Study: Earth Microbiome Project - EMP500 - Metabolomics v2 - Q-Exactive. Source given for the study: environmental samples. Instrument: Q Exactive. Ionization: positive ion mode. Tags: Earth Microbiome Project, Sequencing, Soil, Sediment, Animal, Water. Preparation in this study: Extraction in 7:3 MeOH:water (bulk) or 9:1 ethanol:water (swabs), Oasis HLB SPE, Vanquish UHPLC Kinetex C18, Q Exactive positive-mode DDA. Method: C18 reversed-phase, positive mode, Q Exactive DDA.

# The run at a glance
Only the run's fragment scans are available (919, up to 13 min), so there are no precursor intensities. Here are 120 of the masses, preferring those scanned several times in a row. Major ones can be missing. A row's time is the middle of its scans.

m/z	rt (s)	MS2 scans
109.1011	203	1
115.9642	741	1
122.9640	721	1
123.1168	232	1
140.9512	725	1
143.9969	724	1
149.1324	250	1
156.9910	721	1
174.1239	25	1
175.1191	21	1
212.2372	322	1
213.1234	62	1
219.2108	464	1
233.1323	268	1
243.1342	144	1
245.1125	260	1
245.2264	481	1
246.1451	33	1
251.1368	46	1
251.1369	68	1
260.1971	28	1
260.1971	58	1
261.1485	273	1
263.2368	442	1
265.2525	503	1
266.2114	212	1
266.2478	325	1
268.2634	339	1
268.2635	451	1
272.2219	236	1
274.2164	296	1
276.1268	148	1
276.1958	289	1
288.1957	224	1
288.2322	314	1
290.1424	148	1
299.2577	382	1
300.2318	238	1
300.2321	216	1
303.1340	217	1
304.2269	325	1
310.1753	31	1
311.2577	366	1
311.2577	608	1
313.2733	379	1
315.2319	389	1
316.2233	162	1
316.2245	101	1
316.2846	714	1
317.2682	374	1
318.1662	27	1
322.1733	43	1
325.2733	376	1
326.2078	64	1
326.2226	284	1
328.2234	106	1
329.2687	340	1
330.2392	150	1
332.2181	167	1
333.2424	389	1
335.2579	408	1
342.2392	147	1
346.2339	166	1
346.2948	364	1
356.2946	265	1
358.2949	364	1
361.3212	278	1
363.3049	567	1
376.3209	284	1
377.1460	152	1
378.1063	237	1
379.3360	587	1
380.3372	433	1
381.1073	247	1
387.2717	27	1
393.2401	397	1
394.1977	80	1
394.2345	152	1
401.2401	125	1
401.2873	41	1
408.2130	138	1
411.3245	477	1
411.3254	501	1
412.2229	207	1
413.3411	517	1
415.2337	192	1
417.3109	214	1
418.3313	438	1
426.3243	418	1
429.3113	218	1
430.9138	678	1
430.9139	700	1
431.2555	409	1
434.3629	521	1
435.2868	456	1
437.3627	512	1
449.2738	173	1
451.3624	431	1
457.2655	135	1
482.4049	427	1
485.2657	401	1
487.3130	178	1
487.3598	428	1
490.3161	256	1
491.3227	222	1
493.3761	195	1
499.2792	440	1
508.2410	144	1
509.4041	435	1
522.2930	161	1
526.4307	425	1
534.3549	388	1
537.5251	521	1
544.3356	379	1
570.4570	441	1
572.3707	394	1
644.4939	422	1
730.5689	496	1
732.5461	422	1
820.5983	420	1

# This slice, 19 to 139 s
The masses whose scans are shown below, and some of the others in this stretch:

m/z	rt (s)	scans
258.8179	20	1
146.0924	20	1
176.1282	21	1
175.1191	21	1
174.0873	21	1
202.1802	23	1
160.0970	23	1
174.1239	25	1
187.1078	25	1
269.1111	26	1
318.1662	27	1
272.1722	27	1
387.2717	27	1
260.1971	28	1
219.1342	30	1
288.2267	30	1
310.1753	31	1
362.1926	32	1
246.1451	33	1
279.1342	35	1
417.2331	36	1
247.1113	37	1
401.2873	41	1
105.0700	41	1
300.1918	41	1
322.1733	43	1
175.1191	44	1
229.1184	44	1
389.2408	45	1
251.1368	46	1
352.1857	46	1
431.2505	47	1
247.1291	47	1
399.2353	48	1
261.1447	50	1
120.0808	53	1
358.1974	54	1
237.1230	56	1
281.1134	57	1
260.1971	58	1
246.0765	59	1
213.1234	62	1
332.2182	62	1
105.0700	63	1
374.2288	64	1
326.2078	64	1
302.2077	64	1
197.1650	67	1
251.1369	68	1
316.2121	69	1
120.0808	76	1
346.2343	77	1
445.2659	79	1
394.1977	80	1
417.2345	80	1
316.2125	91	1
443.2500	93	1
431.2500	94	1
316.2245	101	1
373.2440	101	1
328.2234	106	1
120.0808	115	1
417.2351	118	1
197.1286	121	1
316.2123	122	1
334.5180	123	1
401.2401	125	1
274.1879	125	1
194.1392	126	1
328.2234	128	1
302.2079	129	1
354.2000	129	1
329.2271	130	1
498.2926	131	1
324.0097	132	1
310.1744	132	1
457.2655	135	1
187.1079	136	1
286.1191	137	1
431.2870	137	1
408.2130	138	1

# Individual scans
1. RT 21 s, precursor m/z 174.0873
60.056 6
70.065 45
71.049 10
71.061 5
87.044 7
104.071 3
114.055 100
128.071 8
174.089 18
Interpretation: Ion C6H12N3O3+, likely [M+H]+ of C6H11N3O3; structure open.
Peaks:
m/z 70.065 C4H8N+
m/z 71.049 C4H7O+
m/z 71.061 C3H7N2+
m/z 87.044 C4H7O2+ (loss of C2H5N3O)
m/z 114.055 C5H8NO2+ (loss of CH4N2O)
m/z 174.089 C6H12N3O3+ (precursor)
Chance of each structure for C6H11N3O3 [M+H]+:
2-oxoarginine, N=C(N)NCCCC(=O)C(=O)O 60%
other 40%

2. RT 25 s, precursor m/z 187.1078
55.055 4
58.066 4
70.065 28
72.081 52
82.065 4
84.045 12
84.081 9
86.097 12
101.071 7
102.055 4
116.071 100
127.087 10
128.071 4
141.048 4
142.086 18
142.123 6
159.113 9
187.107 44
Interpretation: Ion C8H15N2O3+, likely [M+H]+ of C8H14N2O3; structure open. Likely class: Carboxylic acids and derivatives.
Peaks:
m/z 58.066 C3H8N+
m/z 70.065 C4H8N+
m/z 72.081 C4H10N+
m/z 84.045 C4H6NO+
m/z 84.081 C5H10N+
m/z 86.097 C5H12N+
m/z 101.071 C4H9N2O+ (loss of C4H6O2)
m/z 102.055 C4H8NO2+ (loss of C4H7NO)
m/z 116.071 C5H10NO2+ (loss of C3H5NO)
m/z 127.087 C6H11N2O+ (loss of C2H4O2)
m/z 142.086 C7H12NO2+ (loss of CH3NO)
m/z 159.113 C7H15N2O2+ (loss of CO)
m/z 187.107 C8H15N2O3+ (precursor)
Chance of each structure for C8H14N2O3 [M+H]+:
Alanyl-proline, CC(N)C(=O)N1CCCC1C(=O)O 47%
1-[2-(methylamino)acetyl]pyrrolidine-2-carboxylic acid, CNCC(=O)N1CCCC1C(=O)O 4%
other 49%

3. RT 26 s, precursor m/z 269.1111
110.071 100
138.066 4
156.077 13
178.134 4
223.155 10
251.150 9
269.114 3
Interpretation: Small ions: 110.071 C5H8N3+. Formula: undetermined. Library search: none.

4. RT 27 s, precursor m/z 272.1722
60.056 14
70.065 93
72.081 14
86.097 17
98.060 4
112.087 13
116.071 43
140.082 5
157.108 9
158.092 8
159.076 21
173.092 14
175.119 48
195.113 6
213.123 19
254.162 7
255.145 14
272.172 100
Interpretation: Ion C11H22N5O3+, likely [M+H]+ of C11H21N5O3; structure open. Likely class: Carboxylic acids and derivatives.
Peaks:
m/z 70.065 C4H8N+
m/z 72.081 C4H10N+
m/z 86.097 C5H12N+
m/z 98.060 C5H8NO+
m/z 112.087 C5H10N3+
m/z 116.071 C5H10NO2+
m/z 140.082 C6H10N3O+
m/z 157.108 C6H13N4O+
m/z 158.092 C6H12N3O2+
m/z 159.076 C6H11N2O3+
m/z 173.092 C7H13N2O3+ (loss of C4H9N3)
m/z 175.119 C6H15N4O2+ (loss of C5H7NO)
m/z 195.113 C10H15N2O2+ (loss of CH7N3O)
m/z 213.123 C10H17N2O3+ (loss of CH5N3)
m/z 254.162 C11H20N5O2+ (loss of H2O)
m/z 255.145 C11H19N4O3+ (loss of NH3)
m/z 272.172 C11H22N5O3+ (precursor)

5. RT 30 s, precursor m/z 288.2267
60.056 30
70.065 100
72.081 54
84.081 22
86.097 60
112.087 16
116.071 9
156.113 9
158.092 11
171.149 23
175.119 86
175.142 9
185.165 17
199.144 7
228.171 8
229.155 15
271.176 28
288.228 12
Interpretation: Ion formula probably C14H30N3O3+. This scan alone may not settle the call.
Peaks:
m/z 70.065 C4H8N+
m/z 72.081 C4H10N+
m/z 84.081 C5H10N+
m/z 86.097 C5H12N+
m/z 112.087 C5H10N3+
m/z 116.071 C5H10NO2+
m/z 156.113 C7H14N3O+
m/z 158.092 C6H12N3O2+
m/z 171.149 C9H19N2O+
m/z 185.165 C10H21N2O+
m/z 199.144 C10H19N2O2+ (loss of C4H11NO)
m/z 228.171 C11H22N3O2+ (loss of C3H8O)
m/z 229.155 C11H21N2O3+ (loss of C3H9N)
m/z 288.228 C14H30N3O3+ (precursor)

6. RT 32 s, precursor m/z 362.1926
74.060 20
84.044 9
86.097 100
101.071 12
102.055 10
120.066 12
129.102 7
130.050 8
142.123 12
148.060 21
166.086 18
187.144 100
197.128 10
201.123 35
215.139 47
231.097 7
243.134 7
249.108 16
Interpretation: Ion C15H28N3O7+, likely [M+H]+ of C15H27N3O7; structure open. Likely class: Polypeptides.
Peaks:
m/z 74.060 C3H8NO+
m/z 84.044 C4H6NO+
m/z 86.097 C5H12N+
m/z 101.071 C4H9N2O+
m/z 102.055 C4H8NO2+
m/z 120.066 C4H10NO3+
m/z 129.102 C6H13N2O+
m/z 130.050 C5H8NO3+
m/z 142.123 C8H16NO+
m/z 148.060 C5H10NO4+
m/z 166.086 C9H12NO2+
m/z 187.144 C9H19N2O2+
m/z 197.128 C10H17N2O2+
m/z 201.123 C9H17N2O3+
m/z 215.139 C10H19N2O3+
m/z 231.097 C9H15N2O5+
m/z 243.134 C11H19N2O4+
m/z 249.108 C9H17N2O6+
Chance of each structure for C15H27N3O7 [M+H]+:
Leu-Thr-Glu, CC(C)CC(N)C(=O)NC(C(=O)NC(CCC(=O)O)C(=O)O)C(C)O 12%
Ile-Thr-Glu, CCC(C)C(N)C(=O)NC(C(=O)NC(CCC(=O)O)C(=O)O)C(C)O 9%
other 79%

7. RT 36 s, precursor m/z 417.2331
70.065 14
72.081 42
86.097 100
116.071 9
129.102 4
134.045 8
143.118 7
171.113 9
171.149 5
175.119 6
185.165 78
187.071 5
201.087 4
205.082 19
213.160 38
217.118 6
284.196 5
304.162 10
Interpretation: Ion C18H33N4O7+, likely [M+H]+ of C18H32N4O7; structure open.
Peaks:
m/z 70.065 C4H8N+
m/z 72.081 C4H10N+
m/z 86.097 C5H12N+
m/z 116.071 C5H10NO2+
m/z 129.102 C6H13N2O+
m/z 134.045 C4H8NO4+
m/z 143.118 C7H15N2O+
m/z 171.113 C8H15N2O2+
m/z 171.149 C9H19N2O+
m/z 175.119 C6H15N4O2+
m/z 185.165 C10H21N2O+
m/z 187.071 C7H11N2O4+
m/z 201.087 C8H13N2O4+
m/z 205.082 C7H13N2O5+
m/z 213.160 C11H21N2O2+
m/z 217.118 C9H17N2O4+
m/z 284.196 C14H26N3O3+

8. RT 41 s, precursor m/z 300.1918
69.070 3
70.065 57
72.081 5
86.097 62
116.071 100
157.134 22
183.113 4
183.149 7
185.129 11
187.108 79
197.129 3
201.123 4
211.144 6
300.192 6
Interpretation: [M+H]+ of C14H25N3O4; a weak lead is Leu-Ala-Pro, CC(C)CC(N)C(=O)NC(C)C(=O)N1CCCC1C(=O)O or something close to it.
Peaks:
m/z 70.065 C4H8N+
m/z 72.081 C4H10N+
m/z 86.097 C5H12N+
m/z 116.071 C5H10NO2+
m/z 157.134 C8H17N2O+
m/z 183.149 C10H19N2O+
m/z 185.129 C9H17N2O2+
m/z 187.108 C8H15N2O3+
m/z 211.144 C11H19N2O2+ (loss of C3H7NO2)
m/z 300.192 C14H26N3O4+ (precursor)
Chance of each structure for C14H25N3O4 [M+H]+:
Leu-Ala-Pro, CC(C)CC(N)C(=O)NC(C)C(=O)N1CCCC1C(=O)O 6%
Ile-Ala-Pro, CCC(C)C(N)C(=O)NC(C)C(=O)N1CCCC1C(=O)O 5%
other 89%

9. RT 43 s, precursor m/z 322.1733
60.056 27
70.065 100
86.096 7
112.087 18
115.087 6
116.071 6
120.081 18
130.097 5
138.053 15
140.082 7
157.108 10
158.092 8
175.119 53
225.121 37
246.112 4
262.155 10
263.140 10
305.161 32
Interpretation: Appears at about the same time as scan 8, and together they fit one molecule, C14H25N3O4, as [M+H]+ there and [M+Na]+ here. That would make the ion C14H25N3NaO4+.
Peaks:
m/z 70.065 C4H8N+
m/z 86.096 C5H12N+
m/z 112.087 C5H10N3+
m/z 115.087 C5H11N2O+
m/z 116.071 C5H10NO2+
m/z 120.081 C8H10N+
m/z 130.097 C5H12N3O+
m/z 138.053 C5H9NNaO2+
m/z 140.082 C6H10N3O+
m/z 158.092 C6H12N3O2+
m/z 225.121 C9H18N2NaO3+ (loss of C5H7NO)
m/z 262.155 C14H20N3O2+
m/z 263.140 C14H19N2O3+

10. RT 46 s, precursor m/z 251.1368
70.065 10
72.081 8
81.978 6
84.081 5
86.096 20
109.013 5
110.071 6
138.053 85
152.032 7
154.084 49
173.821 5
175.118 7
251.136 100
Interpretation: Ion C11H20N2NaO3+, likely [M+Na]+ of C11H20N2O3; structure open. Likely class: Carboxylic acids and derivatives.
Peaks:
m/z 70.065 C4H8N+
m/z 72.081 C4H10N+
m/z 84.081 C5H10N+
m/z 86.096 C5H12N+
m/z 138.053 C5H9NNaO2+
m/z 152.032 C5H7NNaO3+ (loss of C6H13N)
m/z 154.084 C6H13NNaO2+ (loss of C5H7NO)
m/z 251.136 C11H20N2NaO3+ (precursor)
Chance of each structure for C11H20N2O3 [M+Na]+:
Leucylproline, CC(C)CC(N)C(=O)N1CCCC1C(=O)O 14%
H-Ile-Pro-OH, CCC(C)C(N)C(=O)N1CCCC1C(=O)O 8%
Pro-ile, CCC(C)C(NC(=O)C1CCCN1)C(=O)O 6%
other 72%

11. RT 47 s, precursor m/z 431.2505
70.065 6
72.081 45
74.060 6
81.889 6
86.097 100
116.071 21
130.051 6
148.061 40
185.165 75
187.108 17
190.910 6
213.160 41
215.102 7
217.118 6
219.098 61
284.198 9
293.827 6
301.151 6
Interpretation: Ion C19H35N4O7+, likely [M+H]+ of C19H34N4O7; structure open. Likely class: Polypeptides.
Peaks:
m/z 70.065 C4H8N+
m/z 72.081 C4H10N+
m/z 74.060 C3H8NO+
m/z 86.097 C5H12N+
m/z 116.071 C5H10NO2+
m/z 130.051 C5H8NO3+
m/z 148.061 C5H10NO4+
m/z 185.165 C10H21N2O+
m/z 187.108 C8H15N2O3+
m/z 213.160 C11H21N2O2+
m/z 215.102 C9H15N2O4+
m/z 217.118 C9H17N2O4+
m/z 219.098 C8H15N2O5+
m/z 284.198 C14H26N3O3+
m/z 301.151 C12H21N4O5+

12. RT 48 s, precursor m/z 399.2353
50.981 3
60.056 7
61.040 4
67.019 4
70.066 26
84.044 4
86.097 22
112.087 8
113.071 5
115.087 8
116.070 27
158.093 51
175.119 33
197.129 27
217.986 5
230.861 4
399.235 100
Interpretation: Ion C17H31N6O5+, likely [M+H]+ of C17H30N6O5; structure open. Likely class: Polypeptides.
Peaks:
m/z 70.066 C4H8N+
m/z 84.044 C4H6NO+
m/z 86.097 C5H12N+
m/z 112.087 C5H10N3+
m/z 113.071 C5H9N2O+
m/z 115.087 C5H11N2O+
m/z 116.070 C5H10NO2+
m/z 158.093 C6H12N3O2+
m/z 175.119 C6H15N4O2+
m/z 197.129 C10H17N2O2+
m/z 399.235 C17H31N6O5+ (precursor)
Chance of each structure for C17H30N6O5 [M+H]+:
CC(C)CC(NC(=O)C1CCC(=O)N1)C(=O)NC(CCCN=C(N)N)C(=O)O 45%
Pyroglutamylisoleucylarginine, CCC(C)C(NC(=O)C1CCC(=O)N1)C(=O)NC(CCCN=C(N)N)C(=O)O 12%
other 43%

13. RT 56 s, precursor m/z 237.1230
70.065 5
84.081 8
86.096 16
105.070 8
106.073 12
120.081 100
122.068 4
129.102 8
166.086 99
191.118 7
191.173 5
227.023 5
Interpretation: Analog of Glycyl-L-phenylalanine (NCC(=O)NC(Cc1ccccc1)C(=O)O); mass difference +14.0157, +CH2. Likely C12H16N2O3, observed as [M+H]+. The scaffold is a hypothesis.
Peaks:
m/z 70.065 C4H8N+
m/z 84.081 C5H10N+
m/z 86.096 C5H12N+
m/z 105.070 C8H9+
m/z 120.081 C8H10N+
m/z 129.102 C6H13N2O+
m/z 166.086 C9H12NO2+ (loss of C3H5NO)
m/z 191.118 C11H15N2O+ (loss of CH2O2)

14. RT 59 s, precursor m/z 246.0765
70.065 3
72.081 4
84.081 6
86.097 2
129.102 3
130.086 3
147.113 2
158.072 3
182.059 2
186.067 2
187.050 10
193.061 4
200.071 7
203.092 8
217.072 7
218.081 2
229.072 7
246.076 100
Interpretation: Mass differences fit CO to 218.081, CH2O2 to 200.071, CH2O2 + H2O to 182.059. Formula: undetermined. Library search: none.

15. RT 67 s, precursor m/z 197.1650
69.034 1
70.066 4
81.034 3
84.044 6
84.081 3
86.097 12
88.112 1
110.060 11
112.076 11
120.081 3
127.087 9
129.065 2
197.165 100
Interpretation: Ion formula C11H21N2O+; adduct and structure open.
Peaks:
m/z 69.034 C4H5O+
m/z 70.066 C4H8N+
m/z 81.034 C5H5O+
m/z 84.044 C4H6NO+
m/z 84.081 C5H10N+
m/z 86.097 C5H12N+
m/z 88.112 C5H14N+
m/z 110.060 C6H8NO+ (loss of C5H13N)
m/z 112.076 C6H10NO+ (loss of C5H11N)
m/z 120.081 C8H10N+
m/z 127.087 C6H11N2O+ (loss of C5H10)
m/z 197.165 C11H21N2O+ (precursor)

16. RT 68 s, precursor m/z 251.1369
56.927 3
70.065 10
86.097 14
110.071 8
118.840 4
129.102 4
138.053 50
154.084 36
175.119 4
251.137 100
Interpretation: Ion C11H20N2NaO3+, likely [M+Na]+ of C11H20N2O3; structure open.
Peaks:
m/z 70.065 C4H8N+
m/z 86.097 C5H12N+
m/z 129.102 C6H13N2O+
m/z 138.053 C5H9NNaO2+
m/z 154.084 C6H13NNaO2+ (loss of C5H7NO)
m/z 251.137 C11H20N2NaO3+ (precursor)
Chance of each structure for C11H20N2O3 [M+Na]+:
Leucylproline, CC(C)CC(N)C(=O)N1CCCC1C(=O)O 14%
H-Ile-Pro-OH, CCC(C)C(N)C(=O)N1CCCC1C(=O)O 8%
Pro-ile, CCC(C)C(NC(=O)C1CCCN1)C(=O)O 6%
other 72%

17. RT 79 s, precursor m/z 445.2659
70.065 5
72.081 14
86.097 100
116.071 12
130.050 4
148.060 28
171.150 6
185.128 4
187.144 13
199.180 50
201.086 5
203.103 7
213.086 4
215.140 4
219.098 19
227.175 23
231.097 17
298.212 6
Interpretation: [M+H]+ of C20H36N4O7; a weak lead is CCC(C)C(NC(=O)C(N)CC(C)C)C(=O)NC(C)C(=O)NC(CCC(=O)O)C(=O)O or something close to it.
Peaks:
m/z 70.065 C4H8N+
m/z 72.081 C4H10N+
m/z 86.097 C5H12N+
m/z 116.071 C5H10NO2+
m/z 148.060 C5H10NO4+
m/z 171.150 C9H19N2O+
m/z 185.128 C9H17N2O2+
m/z 187.144 C9H19N2O2+
m/z 199.180 C11H23N2O+
m/z 201.086 C8H13N2O4+
m/z 203.103 C8H15N2O4+
m/z 219.098 C8H15N2O5+
m/z 227.175 C12H23N2O2+
m/z 231.097 C9H15N2O5+
m/z 298.212 C15H28N3O3+

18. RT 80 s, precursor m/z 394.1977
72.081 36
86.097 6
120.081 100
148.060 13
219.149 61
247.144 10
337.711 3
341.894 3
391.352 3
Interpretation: Ion C19H28N3O6+, likely [M+H]+ of C19H27N3O6; structure open.
Peaks:
m/z 72.081 C4H10N+
m/z 86.097 C5H12N+
m/z 120.081 C8H10N+
m/z 148.060 C5H10NO4+
m/z 219.149 C13H19N2O+
m/z 247.144 C14H19N2O2+
Chance of each structure for C19H27N3O6 [M+H]+:
Phe-Val-Glu, CC(C)C(NC(=O)C(N)Cc1ccccc1)C(=O)NC(CCC(=O)O)C(=O)O 23%
Val-Phe-Glu, CC(C)C(N)C(=O)NC(Cc1ccccc1)C(=O)NC(CCC(=O)O)C(=O)O 5%
other 72%

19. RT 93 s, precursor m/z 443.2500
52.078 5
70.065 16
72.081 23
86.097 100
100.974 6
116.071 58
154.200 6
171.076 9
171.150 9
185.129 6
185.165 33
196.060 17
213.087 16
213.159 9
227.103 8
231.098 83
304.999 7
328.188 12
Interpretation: Ion C20H35N4O7+, likely [M+H]+ of C20H34N4O7; structure open.
Peaks:
m/z 70.065 C4H8N+
m/z 72.081 C4H10N+
m/z 86.097 C5H12N+
m/z 116.071 C5H10NO2+
m/z 171.076 C7H11N2O3+
m/z 171.150 C9H19N2O+
m/z 185.129 C9H17N2O2+
m/z 185.165 C10H21N2O+
m/z 196.060 C9H10NO4+
m/z 213.087 C9H13N2O4+
m/z 213.159 C11H21N2O2+
m/z 227.103 C10H15N2O4+
m/z 231.098 C9H15N2O5+
m/z 328.188 C15H26N3O5+

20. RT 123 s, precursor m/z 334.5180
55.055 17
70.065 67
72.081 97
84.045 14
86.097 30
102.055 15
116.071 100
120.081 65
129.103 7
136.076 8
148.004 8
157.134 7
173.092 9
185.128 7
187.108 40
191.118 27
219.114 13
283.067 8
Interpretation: Small ions: 129.103 C6H13N2O+, 120.081 C8H10N+, 116.071 C5H10NO2+, 102.055 C4H8NO2+, 86.097 C5H12N+, 84.045 C4H6NO+, 72.081 C4H10N+, 70.065 C4H8N+, 55.055 C4H7+. Formula: undetermined. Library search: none.

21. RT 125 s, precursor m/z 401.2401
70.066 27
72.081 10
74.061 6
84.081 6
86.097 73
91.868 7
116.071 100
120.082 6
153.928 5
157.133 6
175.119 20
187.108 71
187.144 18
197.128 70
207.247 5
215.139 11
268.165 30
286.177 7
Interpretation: Ion C18H33N4O6+, likely [M+H]+ of C18H32N4O6; structure open. Likely class: Polypeptides.
Peaks:
m/z 70.066 C4H8N+
m/z 72.081 C4H10N+
m/z 74.061 C3H8NO+
m/z 84.081 C5H10N+
m/z 86.097 C5H12N+
m/z 116.071 C5H10NO2+
m/z 120.082 C8H10N+
m/z 157.133 C8H17N2O+
m/z 175.119 C6H15N4O2+
m/z 187.108 C8H15N2O3+
m/z 187.144 C9H19N2O2+
m/z 197.128 C10H17N2O2+
m/z 215.139 C10H19N2O3+
m/z 268.165 C13H22N3O3+
m/z 286.177 C13H24N3O4+
Chance of each structure for C18H32N4O6 [M+H]+:
CC(C)CC(N)C(=O)NC(C(=O)NC(C)C(=O)N1CCCC1C(=O)O)C(C)O (in silico) 13%
CCC(C)C(N)C(=O)NC(C(=O)NC(C)C(=O)N1CCCC1C(=O)O)C(C)O (in silico) 6%
other 81%

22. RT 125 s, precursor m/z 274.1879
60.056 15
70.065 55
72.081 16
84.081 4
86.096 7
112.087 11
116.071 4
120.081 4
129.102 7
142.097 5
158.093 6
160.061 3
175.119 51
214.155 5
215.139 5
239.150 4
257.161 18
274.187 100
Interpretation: Ion formula C11H24N5O3+; adduct and structure open.
Peaks:
m/z 70.065 C4H8N+
m/z 72.081 C4H10N+
m/z 84.081 C5H10N+
m/z 86.096 C5H12N+
m/z 112.087 C5H10N3+
m/z 116.071 C5H10NO2+
m/z 120.081 C8H10N+
m/z 129.102 C6H13N2O+
m/z 142.097 C6H12N3O+
m/z 158.093 C6H12N3O2+
m/z 175.119 C6H15N4O2+ (loss of C5H9NO)
m/z 214.155 C10H20N3O2+ (loss of CH4N2O)
m/z 215.139 C10H19N2O3+ (loss of CH5N3)
m/z 239.150 C11H19N4O2+ (loss of H2O + NH3)
m/z 257.161 C11H21N4O3+ (loss of NH3)
m/z 274.187 C11H24N5O3+ (precursor)

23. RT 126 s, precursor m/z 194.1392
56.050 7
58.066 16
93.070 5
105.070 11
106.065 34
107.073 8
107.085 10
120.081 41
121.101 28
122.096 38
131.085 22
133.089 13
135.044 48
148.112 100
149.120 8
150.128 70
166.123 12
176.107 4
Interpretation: Small ions: 58.066 C3H8N+. Formula: undetermined. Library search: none.

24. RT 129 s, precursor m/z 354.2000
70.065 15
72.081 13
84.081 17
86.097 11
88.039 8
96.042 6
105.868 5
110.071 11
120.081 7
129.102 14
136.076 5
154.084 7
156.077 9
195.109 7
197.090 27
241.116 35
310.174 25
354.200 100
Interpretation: Ion C15H29N3NaO5+, likely [M+Na]+ of C15H29N3O5; structure open.
Peaks:
m/z 70.065 C4H8N+
m/z 72.081 C4H10N+
m/z 84.081 C5H10N+
m/z 86.097 C5H12N+
m/z 88.039 C3H6NO2+
m/z 96.042 C3H7NNaO+
m/z 110.071 C5H8N3+
m/z 120.081 C8H10N+
m/z 129.102 C6H13N2O+
m/z 136.076 C8H10NO+
m/z 154.084 C6H13NNaO2+
m/z 156.077 C6H10N3O2+
m/z 197.090 C7H14N2NaO3+
m/z 241.116 C9H18N2NaO4+
m/z 310.174 C13H25N3NaO4+ (loss of C2H4O)
m/z 354.200 C15H29N3NaO5+ (precursor)
Chance of each structure for C15H29N3O5 [M+Na]+:
Thr-Val-Leu, CC(C)CC(NC(=O)C(NC(=O)C(N)C(C)O)C(C)C)C(=O)O 7%
Thr-Val-Ile, CCC(C)C(NC(=O)C(NC(=O)C(N)C(C)O)C(C)C)C(=O)O 4%
other 89%

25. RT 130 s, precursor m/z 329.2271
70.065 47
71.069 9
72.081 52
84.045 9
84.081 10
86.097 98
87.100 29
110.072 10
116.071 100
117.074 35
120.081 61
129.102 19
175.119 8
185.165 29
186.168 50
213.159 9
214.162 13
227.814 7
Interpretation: Ion C16H30N3O4+, likely [M+H]+ of C16H29N3O4; structure open. What was isolated is the M+1 isotope of that ion.

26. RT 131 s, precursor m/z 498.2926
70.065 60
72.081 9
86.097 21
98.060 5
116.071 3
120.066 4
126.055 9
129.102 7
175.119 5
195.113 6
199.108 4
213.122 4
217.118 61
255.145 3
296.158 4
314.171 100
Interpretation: Ion formula C23H40N5O7+; adduct and structure open. Another ion of the same compound would help confirm this.
Peaks:
m/z 70.065 C4H8N+
m/z 72.081 C4H10N+
m/z 86.097 C5H12N+
m/z 98.060 C5H8NO+
m/z 126.055 C6H8NO2+
m/z 129.102 C6H13N2O+
m/z 175.119 C6H15N4O2+
m/z 195.113 C10H15N2O2+
m/z 217.118 C9H17N2O4+
m/z 314.171 C14H24N3O5+

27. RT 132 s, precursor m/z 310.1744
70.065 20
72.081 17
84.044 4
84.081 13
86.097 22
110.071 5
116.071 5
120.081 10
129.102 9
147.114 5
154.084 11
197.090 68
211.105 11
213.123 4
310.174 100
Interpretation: Ion C13H25N3NaO4+, likely [M+Na]+ of C13H25N3O4; structure open.
Peaks:
m/z 70.065 C4H8N+
m/z 72.081 C4H10N+
m/z 84.044 C4H6NO+
m/z 84.081 C5H10N+
m/z 86.097 C5H12N+
m/z 110.071 C5H8N3+
m/z 116.071 C5H10NO2+
m/z 120.081 C8H10N+
m/z 129.102 C6H13N2O+
m/z 154.084 C6H13NNaO2+
m/z 197.090 C7H14N2NaO3+
m/z 211.105 C8H16N2NaO3+ (loss of C5H9NO)
m/z 213.123 C10H17N2O3+ (loss of C3H8NNaO)
m/z 310.174 C13H25N3NaO4+ (precursor)

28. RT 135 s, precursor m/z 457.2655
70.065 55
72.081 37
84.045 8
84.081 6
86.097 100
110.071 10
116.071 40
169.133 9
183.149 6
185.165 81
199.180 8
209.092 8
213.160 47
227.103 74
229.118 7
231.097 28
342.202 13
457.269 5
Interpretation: Ion C21H37N4O7+, likely [M+H]+ of C21H36N4O7; structure open.
Peaks:
m/z 70.065 C4H8N+
m/z 72.081 C4H10N+
m/z 84.045 C4H6NO+
m/z 84.081 C5H10N+
m/z 86.097 C5H12N+
m/z 110.071 C5H8N3+
m/z 116.071 C5H10NO2+
m/z 169.133 C9H17N2O+
m/z 183.149 C10H19N2O+
m/z 185.165 C10H21N2O+
m/z 199.180 C11H23N2O+
m/z 209.092 C10H13N2O3+
m/z 213.160 C11H21N2O2+
m/z 227.103 C10H15N2O4+
m/z 229.118 C10H17N2O4+
m/z 231.097 C9H15N2O5+
m/z 342.202 C16H28N3O5+
m/z 457.269 C21H37N4O7+ (precursor)
Chance of each structure for C21H36N4O7 [M+H]+:
CC(C)CC(NC(=O)C(N)C(C)C)C(=O)NC(CCC(=O)O)C(=O)N1CCCC1C(=O)O (in silico) 8%
CCC(C)C(NC(=O)C(N)C(C)C)C(=O)NC(CCC(=O)O)C(=O)N1CCCC1C(=O)O (in silico) 5%
other 87%

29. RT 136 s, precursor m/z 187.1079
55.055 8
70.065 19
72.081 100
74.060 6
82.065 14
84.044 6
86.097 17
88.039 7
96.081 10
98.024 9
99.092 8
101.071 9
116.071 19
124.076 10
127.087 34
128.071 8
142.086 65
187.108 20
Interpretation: Ion formula C8H15N2O3+; adduct and structure open. Likely class: Carboxylic acids and derivatives.
Peaks:
m/z 55.055 C4H7+
m/z 70.065 C4H8N+
m/z 72.081 C4H10N+
m/z 74.060 C3H8NO+
m/z 82.065 C5H8N+
m/z 84.044 C4H6NO+
m/z 86.097 C5H12N+
m/z 88.039 C3H6NO2+ (loss of C5H9NO)
m/z 96.081 C6H10N+ (loss of C2H5NO3)
m/z 98.024 C4H4NO2+ (loss of C4H11NO)
m/z 99.092 C5H11N2+ (loss of C3H4O3)
m/z 101.071 C4H9N2O+ (loss of C4H6O2)
m/z 116.071 C5H10NO2+ (loss of C3H5NO)
m/z 124.076 C7H10NO+ (loss of CH5NO2)
m/z 127.087 C6H11N2O+ (loss of C2H4O2)
m/z 128.071 C6H10NO2+ (loss of C2H5NO)
m/z 142.086 C7H12NO2+ (loss of CH3NO)
m/z 187.108 C8H15N2O3+ (precursor)

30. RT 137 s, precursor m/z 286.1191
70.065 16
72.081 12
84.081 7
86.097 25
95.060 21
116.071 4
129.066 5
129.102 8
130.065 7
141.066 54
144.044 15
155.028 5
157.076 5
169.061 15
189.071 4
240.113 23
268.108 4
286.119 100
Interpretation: Ion formula probably C15H16N3O3+.
Peaks:
m/z 70.065 C4H8N+
m/z 72.081 C4H10N+
m/z 84.081 C5H10N+
m/z 95.060 C5H7N2+
m/z 116.071 C5H10NO2+
m/z 129.066 C5H9N2O2+
m/z 130.065 C9H8N+
m/z 141.066 C6H9N2O2+
m/z 144.044 C9H6NO+
m/z 157.076 C10H9N2+
m/z 169.061 C7H9N2O3+
m/z 240.113 C14H14N3O+ (loss of CH2O2)
m/z 268.108 C15H14N3O2+ (loss of H2O)
m/z 286.119 C15H16N3O3+ (precursor)

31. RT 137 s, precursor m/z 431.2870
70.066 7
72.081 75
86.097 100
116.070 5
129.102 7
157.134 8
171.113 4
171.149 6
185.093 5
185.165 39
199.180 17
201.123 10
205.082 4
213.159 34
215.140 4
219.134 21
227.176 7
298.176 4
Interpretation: Ion C20H39N4O6+, likely [M+H]+ of C20H38N4O6; structure open. Likely class: Polypeptides.
Peaks:
m/z 70.066 C4H8N+
m/z 72.081 C4H10N+
m/z 86.097 C5H12N+
m/z 116.070 C5H10NO2+
m/z 129.102 C6H13N2O+
m/z 157.134 C8H17N2O+
m/z 171.113 C8H15N2O2+
m/z 171.149 C9H19N2O+
m/z 185.093 C8H13N2O3+
m/z 185.165 C10H21N2O+
m/z 199.180 C11H23N2O+
m/z 201.123 C9H17N2O3+
m/z 213.159 C11H21N2O2+
m/z 219.134 C9H19N2O4+
m/z 227.176 C12H23N2O2+
m/z 298.176 C14H24N3O4+

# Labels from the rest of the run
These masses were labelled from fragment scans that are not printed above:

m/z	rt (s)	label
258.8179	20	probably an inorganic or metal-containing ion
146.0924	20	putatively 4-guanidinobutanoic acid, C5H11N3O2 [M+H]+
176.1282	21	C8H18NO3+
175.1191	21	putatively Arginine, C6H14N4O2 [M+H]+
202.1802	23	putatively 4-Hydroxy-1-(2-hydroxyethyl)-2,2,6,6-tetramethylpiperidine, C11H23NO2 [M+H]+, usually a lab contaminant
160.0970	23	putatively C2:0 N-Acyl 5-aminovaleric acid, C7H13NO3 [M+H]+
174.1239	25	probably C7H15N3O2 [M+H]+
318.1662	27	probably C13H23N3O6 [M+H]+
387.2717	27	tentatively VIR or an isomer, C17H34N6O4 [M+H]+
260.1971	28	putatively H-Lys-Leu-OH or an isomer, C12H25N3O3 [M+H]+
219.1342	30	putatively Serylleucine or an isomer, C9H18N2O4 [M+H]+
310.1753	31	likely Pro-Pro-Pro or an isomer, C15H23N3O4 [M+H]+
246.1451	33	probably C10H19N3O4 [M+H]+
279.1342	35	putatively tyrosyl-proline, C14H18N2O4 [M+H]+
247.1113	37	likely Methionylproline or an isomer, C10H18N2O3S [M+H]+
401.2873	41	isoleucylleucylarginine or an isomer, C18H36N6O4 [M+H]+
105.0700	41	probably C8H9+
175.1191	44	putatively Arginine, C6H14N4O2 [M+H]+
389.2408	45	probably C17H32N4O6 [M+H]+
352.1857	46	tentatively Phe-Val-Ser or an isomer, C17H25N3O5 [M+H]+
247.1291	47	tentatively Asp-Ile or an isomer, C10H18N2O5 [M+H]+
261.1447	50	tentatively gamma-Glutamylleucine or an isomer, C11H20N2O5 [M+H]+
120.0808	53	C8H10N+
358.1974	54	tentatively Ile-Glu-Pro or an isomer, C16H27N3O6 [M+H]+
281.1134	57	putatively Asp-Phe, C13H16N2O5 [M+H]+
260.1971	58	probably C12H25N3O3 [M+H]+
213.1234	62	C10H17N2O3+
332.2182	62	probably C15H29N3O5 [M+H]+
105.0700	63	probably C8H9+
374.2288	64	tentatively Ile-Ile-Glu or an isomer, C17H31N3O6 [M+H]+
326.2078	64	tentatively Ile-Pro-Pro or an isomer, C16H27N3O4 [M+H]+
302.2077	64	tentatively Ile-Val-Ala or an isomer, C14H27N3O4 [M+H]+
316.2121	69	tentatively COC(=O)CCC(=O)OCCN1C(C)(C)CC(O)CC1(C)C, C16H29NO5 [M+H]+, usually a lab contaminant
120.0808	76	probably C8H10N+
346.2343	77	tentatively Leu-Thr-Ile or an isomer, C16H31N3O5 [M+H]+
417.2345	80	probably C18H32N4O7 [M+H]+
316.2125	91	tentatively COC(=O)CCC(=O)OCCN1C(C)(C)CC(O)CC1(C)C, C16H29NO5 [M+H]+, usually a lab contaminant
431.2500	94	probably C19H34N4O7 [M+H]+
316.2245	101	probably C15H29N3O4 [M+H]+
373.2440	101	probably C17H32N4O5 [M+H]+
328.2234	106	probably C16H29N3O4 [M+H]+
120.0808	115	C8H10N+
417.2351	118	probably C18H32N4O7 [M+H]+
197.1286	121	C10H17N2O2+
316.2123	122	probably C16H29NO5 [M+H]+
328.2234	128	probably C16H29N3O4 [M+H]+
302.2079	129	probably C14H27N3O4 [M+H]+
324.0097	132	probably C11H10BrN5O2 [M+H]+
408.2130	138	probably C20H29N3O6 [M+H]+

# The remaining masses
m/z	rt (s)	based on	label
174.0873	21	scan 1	probably C6H11N3O3 [M+H]+
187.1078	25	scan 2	probably C8H14N2O3 [M+H]+
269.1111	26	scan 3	unlabelled
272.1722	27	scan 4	probably C11H21N5O3 [M+H]+
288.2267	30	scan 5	tentatively C14H30N3O3+
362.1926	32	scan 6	probably C15H27N3O7 [M+H]+
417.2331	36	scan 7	probably C18H32N4O7 [M+H]+
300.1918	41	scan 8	tentatively Leu-Ala-Pro or an isomer, C14H25N3O4 [M+H]+
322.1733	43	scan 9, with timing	probably [M+Na]+ of the molecule that gives 300.1918 (tentatively Leu-Ala-Pro or an isomer)
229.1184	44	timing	probably [M+H-H2O]+ of the molecule that gives 247.1291 (tentatively Asp-Ile or an isomer)
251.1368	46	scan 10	probably C11H20N2O3 [M+Na]+
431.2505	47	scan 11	probably C19H34N4O7 [M+H]+
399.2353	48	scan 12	probably C17H30N6O5 [M+H]+
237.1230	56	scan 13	probably C12H16N2O3 [M+H]+
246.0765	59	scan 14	unlabelled
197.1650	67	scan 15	C11H21N2O+
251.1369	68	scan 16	probably C11H20N2O3 [M+Na]+
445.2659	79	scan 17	tentatively CCC(C)C(NC(=O)C(N)CC(C)C)C(=O)NC(C)C(=O)NC(CCC(=O)O)C(=O)O or an isomer, C20H36N4O7 [M+H]+
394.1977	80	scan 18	probably C19H27N3O6 [M+H]+
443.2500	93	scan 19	probably C20H34N4O7 [M+H]+
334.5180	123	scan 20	unlabelled
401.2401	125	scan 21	probably C18H32N4O6 [M+H]+
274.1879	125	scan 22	C11H24N5O3+
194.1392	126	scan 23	unlabelled
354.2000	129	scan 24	probably C15H29N3O5 [M+Na]+
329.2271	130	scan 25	perhaps an isotope peak of C16H30N3O4+
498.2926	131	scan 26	probably C23H40N5O7+
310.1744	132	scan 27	probably C13H25N3O4 [M+Na]+
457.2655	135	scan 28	probably C21H36N4O7 [M+H]+
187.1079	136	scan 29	C8H15N2O3+
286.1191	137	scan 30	tentatively C15H16N3O3+
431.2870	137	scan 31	probably C20H38N4O6 [M+H]+

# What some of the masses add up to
- At 41 s, 2 masses probably come from one molecule, tentatively Leu-Ala-Pro or an isomer (C14H25N3O4): 300.1918 [M+H]+ and 322.1733 [M+Na]+.
- At 47 s, 2 masses probably come from one molecule, tentatively Asp-Ile or an isomer (C10H18N2O5): 247.1291 [M+H]+ and 229.1184 [M+H-H2O]+.